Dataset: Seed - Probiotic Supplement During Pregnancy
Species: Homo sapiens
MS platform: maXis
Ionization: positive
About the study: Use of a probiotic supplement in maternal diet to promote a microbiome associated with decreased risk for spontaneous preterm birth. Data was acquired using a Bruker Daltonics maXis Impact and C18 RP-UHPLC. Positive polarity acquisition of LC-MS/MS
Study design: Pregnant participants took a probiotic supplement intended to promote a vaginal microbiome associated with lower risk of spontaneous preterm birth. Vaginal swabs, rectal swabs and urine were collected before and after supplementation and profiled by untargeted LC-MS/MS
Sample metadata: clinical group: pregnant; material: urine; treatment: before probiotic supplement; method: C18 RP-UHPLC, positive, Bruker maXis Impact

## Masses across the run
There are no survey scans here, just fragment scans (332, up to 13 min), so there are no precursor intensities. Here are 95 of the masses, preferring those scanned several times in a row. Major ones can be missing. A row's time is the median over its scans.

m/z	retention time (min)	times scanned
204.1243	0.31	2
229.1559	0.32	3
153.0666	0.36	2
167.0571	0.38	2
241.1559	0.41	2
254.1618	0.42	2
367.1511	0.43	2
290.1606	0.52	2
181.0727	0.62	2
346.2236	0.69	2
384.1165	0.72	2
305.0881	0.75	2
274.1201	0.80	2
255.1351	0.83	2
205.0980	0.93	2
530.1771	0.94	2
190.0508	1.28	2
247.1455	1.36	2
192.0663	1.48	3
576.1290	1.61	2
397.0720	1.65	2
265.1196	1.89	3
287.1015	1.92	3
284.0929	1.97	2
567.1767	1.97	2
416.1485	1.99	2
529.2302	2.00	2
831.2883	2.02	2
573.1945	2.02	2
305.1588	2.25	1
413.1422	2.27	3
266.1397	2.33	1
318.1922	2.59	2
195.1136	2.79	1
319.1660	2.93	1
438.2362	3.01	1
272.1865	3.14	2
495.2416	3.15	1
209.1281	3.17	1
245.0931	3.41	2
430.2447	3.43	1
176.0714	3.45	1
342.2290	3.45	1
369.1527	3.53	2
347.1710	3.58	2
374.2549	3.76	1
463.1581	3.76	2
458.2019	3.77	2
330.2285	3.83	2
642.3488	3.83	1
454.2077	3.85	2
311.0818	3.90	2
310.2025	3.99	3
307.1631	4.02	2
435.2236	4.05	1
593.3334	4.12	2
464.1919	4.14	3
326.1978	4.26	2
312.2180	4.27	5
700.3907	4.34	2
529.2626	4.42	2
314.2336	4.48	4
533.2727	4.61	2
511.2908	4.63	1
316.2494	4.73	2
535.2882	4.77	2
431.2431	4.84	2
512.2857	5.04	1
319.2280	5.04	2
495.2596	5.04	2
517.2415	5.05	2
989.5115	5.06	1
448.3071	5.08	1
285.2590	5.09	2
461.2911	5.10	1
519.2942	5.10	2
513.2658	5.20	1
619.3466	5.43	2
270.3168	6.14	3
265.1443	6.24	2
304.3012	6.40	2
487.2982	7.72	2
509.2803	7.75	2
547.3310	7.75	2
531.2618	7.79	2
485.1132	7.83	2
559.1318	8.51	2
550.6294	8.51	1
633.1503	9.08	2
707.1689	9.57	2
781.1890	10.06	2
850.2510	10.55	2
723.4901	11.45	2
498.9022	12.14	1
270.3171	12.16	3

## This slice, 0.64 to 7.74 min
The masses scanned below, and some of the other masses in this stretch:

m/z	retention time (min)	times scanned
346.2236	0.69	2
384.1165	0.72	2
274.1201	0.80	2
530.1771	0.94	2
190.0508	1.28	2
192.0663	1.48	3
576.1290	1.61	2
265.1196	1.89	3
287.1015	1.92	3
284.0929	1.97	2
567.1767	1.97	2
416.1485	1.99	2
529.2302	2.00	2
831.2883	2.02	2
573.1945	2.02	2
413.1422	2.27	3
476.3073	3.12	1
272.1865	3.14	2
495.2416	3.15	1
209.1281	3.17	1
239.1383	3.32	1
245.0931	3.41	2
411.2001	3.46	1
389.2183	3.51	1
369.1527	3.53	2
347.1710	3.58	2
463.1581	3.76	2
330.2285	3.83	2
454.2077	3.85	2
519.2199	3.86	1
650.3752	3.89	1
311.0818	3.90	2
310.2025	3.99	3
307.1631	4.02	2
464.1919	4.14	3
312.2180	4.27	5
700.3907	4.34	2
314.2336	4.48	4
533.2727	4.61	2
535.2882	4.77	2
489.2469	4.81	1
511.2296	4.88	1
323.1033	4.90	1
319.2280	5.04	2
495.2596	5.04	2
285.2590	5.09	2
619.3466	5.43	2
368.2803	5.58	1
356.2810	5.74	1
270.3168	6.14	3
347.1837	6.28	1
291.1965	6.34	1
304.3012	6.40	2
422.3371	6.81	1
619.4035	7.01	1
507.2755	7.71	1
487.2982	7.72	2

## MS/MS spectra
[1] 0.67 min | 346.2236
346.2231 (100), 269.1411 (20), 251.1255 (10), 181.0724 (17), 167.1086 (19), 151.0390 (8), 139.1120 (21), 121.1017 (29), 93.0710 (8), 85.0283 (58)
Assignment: Composition C17H32NO6+; not identified further. A better scan would help confirm this. Confidence 0.95.
Annotated peaks: 85.0283: C4H5O2+; 93.0710: C7H9+; 121.1017: C9H13+; 139.1120: C9H15O+; 151.0390: C8H7O3+; 346.2231: C17H32NO6+ (precursor)

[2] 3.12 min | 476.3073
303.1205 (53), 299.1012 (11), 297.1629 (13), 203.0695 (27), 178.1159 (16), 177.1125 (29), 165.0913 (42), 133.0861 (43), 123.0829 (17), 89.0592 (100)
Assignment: [M+NH4]+ of C20H42O11, probably decaethylene glycol, OCCOCCOCCOCCOCCOCCOCCOCCOCCOCCO. Confidence 0.76.
Annotated peaks: 89.0592: C4H9O2+; 133.0861: C6H13O3+; 165.0913: C10H13O2+; 177.1125: C8H17O4+
Structure candidates for C20H42O11 [M+NH4]+, most likely first: 76% decaethylene glycol, OCCOCCOCCOCCOCCOCCOCCOCCOCCOCCO; 24% not listed

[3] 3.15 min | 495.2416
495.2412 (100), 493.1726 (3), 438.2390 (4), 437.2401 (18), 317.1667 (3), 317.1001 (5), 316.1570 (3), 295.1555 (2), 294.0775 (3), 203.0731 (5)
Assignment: Ion formula probably C20H40NaO12+. A better scan would help confirm this.

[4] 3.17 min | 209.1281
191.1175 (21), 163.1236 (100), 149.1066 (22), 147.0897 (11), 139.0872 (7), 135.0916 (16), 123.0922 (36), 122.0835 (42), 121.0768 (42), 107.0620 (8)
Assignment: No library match. No confident formula. Mass differences fit H2O to 191.1175, C2H4O2 to 149.1066. Small ions: 163.1236 C10H15N2+, 139.0872 C7H11N2O+, 135.0916 C8H11N2+, 123.0922 C7H11N2+, 121.0768 C7H9N2+.

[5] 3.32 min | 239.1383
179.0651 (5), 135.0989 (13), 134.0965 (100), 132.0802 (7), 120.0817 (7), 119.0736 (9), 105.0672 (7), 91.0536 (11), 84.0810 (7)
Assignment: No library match. No confident formula. Small ions: 134.0965 C9H12N+, 120.0817 C8H10N+, 84.0810 C5H10N+.

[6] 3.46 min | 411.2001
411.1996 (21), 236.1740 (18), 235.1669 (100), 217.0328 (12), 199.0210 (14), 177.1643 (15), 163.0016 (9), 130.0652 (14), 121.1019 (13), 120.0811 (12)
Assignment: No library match. No confident formula. Mass differences fit C6H8O6 to 235.1669. Small ions: 130.0652 C9H8N+, 121.1019 C9H13+, 120.0811 C8H10N+.

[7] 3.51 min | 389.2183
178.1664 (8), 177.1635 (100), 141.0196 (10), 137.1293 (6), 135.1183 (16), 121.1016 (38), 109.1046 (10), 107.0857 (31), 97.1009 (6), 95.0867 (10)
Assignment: C19H33O8+; most likely C19H32O8 as [M+H]+. No structure assigned. A better scan would help confirm this. Confidence 0.80.
Annotated peaks: 95.0867: C7H11+; 97.1009: C7H13+; 107.0857: C8H11+; 121.1016: C9H13+; 177.1635: C13H21+

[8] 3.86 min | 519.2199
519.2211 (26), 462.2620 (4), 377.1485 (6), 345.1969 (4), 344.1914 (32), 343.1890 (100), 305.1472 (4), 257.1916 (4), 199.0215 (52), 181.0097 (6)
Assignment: C25H36NaO10+; most likely C25H36O10 as [M+Na]+. No structure assigned. Another ion of the same compound would help confirm this. Confidence 0.78.
Annotated peaks: 199.0215: C6H8NaO6+; 343.1890: C19H28NaO4+; 519.2211: C25H36NaO10+ (precursor)

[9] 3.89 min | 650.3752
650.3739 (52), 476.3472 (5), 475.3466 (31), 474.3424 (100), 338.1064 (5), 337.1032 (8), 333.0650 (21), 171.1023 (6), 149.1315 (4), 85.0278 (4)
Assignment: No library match. No confident formula. Mass differences fit C6H8O6 to 474.3424. Small ions: 171.1023 C9H15O3+.

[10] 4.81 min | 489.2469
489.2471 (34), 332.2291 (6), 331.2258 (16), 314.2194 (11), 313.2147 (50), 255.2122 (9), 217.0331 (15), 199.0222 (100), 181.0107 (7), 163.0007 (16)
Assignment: Likely Androsterone glucuronide, CC12CCC3C(CCC4CC(OC5OC(C(=O)O)C(O)C(O)C5O)CCC43C)C1CCC2=O or a close isomer (C25H38O8, [M+Na]+). Confidence 0.89.
Annotated peaks: 163.0007: C6H4NaO4+; 181.0107: C6H6NaO5+; 199.0222: C6H8NaO6+; 217.0331: C6H10NaO7+; 255.2122: C19H27+; 313.2147: C19H30NaO2+; 331.2258: C19H32NaO3+; 489.2471: C25H38NaO8+ (precursor)

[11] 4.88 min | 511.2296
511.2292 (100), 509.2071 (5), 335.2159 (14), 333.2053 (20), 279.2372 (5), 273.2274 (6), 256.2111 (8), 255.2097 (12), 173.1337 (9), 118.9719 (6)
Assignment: Comes out with scan 10, and the two masses fit one molecule, C25H38O8, as [M+Na]+ there and [M+2Na-H]+ here. Going by this scan only: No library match. No confident formula.

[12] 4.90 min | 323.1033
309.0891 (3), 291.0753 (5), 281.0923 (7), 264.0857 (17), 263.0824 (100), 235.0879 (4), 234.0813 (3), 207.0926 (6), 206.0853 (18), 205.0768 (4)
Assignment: [M+H]+ of C18H14N2O4; best candidate, uncertain: COC(=O)c1cc2c([nH]c3ccccc32)c(-c2ccc(CO)o2)n1. Confidence 0.63.
Annotated peaks: 206.0853: C14H10N2+•; 207.0926: C14H11N2+; 235.0879: C15H11N2O+; 263.0824: C16H11N2O2+; 281.0923: C16H13N2O3+
Structure candidates for C18H14N2O4 [M+H]+, most likely first: 63% COC(=O)c1cc2c([nH]c3ccccc32)c(-c2ccc(CO)o2)n1; 37% not listed

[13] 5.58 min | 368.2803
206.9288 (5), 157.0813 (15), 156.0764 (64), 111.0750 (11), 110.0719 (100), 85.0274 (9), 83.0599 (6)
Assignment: Ion formula probably C21H38NO4+. A better scan would help confirm this. Confidence 0.90.

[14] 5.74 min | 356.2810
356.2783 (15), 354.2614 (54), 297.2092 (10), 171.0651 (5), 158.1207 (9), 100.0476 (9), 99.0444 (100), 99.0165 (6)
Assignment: Ion formula probably C20H38NO4+. Confidence 0.80.
Annotated peaks: 99.0444: C5H7O2+; 171.0651: C8H11O4+; 356.2783: C20H38NO4+ (precursor)

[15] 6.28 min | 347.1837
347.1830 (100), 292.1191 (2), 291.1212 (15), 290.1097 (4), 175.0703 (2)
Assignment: C18H28NaO5+; most likely C18H28O5 as [M+Na]+. No structure assigned. Another ion of the same compound would help confirm this. Confidence 0.78.
Annotated peaks: 291.1212: C14H20NaO5+; 347.1830: C18H28NaO5+ (precursor)

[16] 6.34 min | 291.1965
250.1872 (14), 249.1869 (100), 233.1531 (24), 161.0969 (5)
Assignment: Ion formula probably C18H27O3+. The call may need more than this one scan.

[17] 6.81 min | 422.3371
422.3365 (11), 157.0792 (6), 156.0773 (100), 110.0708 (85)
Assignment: Likely His-C18:0, CCCCCCCCCCCCCCCCCC(=O)NC(Cc1ncc[nH]1)C(=O)O or a close isomer (C24H43N3O3, [M+H]+). Confidence 0.74. Class: Carboxylic acids and derivatives.
Annotated peaks: 110.0708: C5H8N3+; 156.0773: C6H10N3O2+; 422.3365: C24H44N3O3+ (precursor)
Structure candidates for C24H43N3O3 [M+H]+, most likely first: 12% His-C18:0, CCCCCCCCCCCCCCCCCC(=O)NC(Cc1ncc[nH]1)C(=O)O; 7% 3-(1H-imidazol-5-yl)-2-(octadecanoylamino)propanoic acid, CCCCCCCCCCCCCCCCCC(=O)NC(Cc1cnc[nH]1)C(=O)O; 81% not listed

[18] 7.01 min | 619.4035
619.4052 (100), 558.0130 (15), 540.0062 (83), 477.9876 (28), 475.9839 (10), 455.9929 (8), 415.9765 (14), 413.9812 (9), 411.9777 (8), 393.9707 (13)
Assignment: Ion formula probably C30H60NaO11+. Much of the strong signal is not assigned to this ion.

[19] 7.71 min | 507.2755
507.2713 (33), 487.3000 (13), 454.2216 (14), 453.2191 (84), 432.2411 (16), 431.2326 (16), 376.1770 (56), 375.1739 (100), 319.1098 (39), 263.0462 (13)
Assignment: Ion formula probably C29H40NaO6+. Another ion of the same compound would help confirm this.

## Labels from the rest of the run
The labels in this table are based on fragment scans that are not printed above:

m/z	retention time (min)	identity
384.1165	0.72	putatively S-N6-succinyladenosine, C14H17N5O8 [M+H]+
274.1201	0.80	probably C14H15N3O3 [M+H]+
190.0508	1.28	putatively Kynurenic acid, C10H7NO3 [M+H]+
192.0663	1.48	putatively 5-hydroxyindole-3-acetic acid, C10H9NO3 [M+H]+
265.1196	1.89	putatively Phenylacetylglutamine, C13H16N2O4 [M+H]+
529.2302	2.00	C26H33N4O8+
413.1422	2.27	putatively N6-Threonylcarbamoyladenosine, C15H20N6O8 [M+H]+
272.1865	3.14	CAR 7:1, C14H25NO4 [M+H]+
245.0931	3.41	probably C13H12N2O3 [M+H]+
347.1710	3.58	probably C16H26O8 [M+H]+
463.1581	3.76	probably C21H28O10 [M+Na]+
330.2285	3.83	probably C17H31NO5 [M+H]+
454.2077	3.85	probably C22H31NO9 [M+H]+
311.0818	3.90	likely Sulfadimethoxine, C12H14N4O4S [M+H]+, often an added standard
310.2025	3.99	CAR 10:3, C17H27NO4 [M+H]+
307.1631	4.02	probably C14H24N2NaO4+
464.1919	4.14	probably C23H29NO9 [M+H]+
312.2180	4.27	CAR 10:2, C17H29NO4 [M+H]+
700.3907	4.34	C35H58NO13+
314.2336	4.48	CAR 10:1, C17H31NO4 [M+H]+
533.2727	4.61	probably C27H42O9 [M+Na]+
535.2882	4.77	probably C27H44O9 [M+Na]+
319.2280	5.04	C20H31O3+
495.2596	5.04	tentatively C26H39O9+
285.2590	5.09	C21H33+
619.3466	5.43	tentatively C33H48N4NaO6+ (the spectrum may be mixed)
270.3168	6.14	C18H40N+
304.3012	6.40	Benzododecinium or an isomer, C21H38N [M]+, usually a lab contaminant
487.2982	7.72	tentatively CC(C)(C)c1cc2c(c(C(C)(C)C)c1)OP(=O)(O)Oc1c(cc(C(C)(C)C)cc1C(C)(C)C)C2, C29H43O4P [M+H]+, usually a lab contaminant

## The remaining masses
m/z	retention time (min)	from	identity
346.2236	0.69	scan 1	probably C17H32NO6+
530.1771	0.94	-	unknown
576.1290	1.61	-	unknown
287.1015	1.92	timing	probably [M+Na]+ of the molecule that gives 265.1196 (putatively Phenylacetylglutamine)
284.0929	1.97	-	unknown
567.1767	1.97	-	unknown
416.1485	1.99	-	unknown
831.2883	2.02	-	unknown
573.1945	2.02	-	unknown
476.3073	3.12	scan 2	likely decaethylene glycol, C20H42O11 [M+NH4]+, usually a lab contaminant
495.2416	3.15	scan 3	tentatively C20H40NaO12+
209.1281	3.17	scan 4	unknown
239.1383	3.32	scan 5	unknown
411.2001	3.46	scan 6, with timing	probably [M+Na]+ of the molecule that gives 389.2183 (C19H32O8)
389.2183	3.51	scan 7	probably C19H32O8 [M+H]+
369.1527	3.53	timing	probably [M+Na]+ of the molecule that gives 347.1710 (C16H26O8)
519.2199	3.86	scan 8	probably C25H36O10 [M+Na]+
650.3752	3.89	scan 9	unknown
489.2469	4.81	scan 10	likely Androsterone glucuronide or an isomer, C25H38O8 [M+Na]+
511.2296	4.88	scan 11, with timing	probably [M+2Na-H]+ of the molecule that gives 489.2469 (likely Androsterone glucuronide or an isomer)
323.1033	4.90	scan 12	tentatively COC(=O)c1cc2c([nH]c3ccccc32)c(-c2ccc(CO)o2)n1, C18H14N2O4 [M+H]+
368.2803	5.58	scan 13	tentatively C21H38NO4+
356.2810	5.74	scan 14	tentatively C20H38NO4+
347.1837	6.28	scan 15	probably C18H28O5 [M+Na]+
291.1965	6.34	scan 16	tentatively C18H27O3+
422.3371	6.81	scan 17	likely His-C18:0 or an isomer, C24H43N3O3 [M+H]+
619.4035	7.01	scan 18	tentatively C30H60NaO11+ (the spectrum may be mixed)
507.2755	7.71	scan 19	tentatively C29H40NaO6+

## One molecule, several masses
- At 1.89 min, 2 masses probably come from one molecule, putatively Phenylacetylglutamine (C13H16N2O4): 265.1196 [M+H]+ and 287.1015 [M+Na]+.
- At 3.51 min, 2 masses probably come from one molecule, C19H32O8: 389.2183 [M+H]+ and 411.2001 [M+Na]+.
- At 3.58 min, 2 masses probably come from one molecule, C16H26O8: 347.1710 [M+H]+ and 369.1527 [M+Na]+.
- At 4.81 min, 2 masses probably come from one molecule, likely Androsterone glucuronide or an isomer (C25H38O8): 489.2469 [M+Na]+ and 511.2296 [M+2Na-H]+.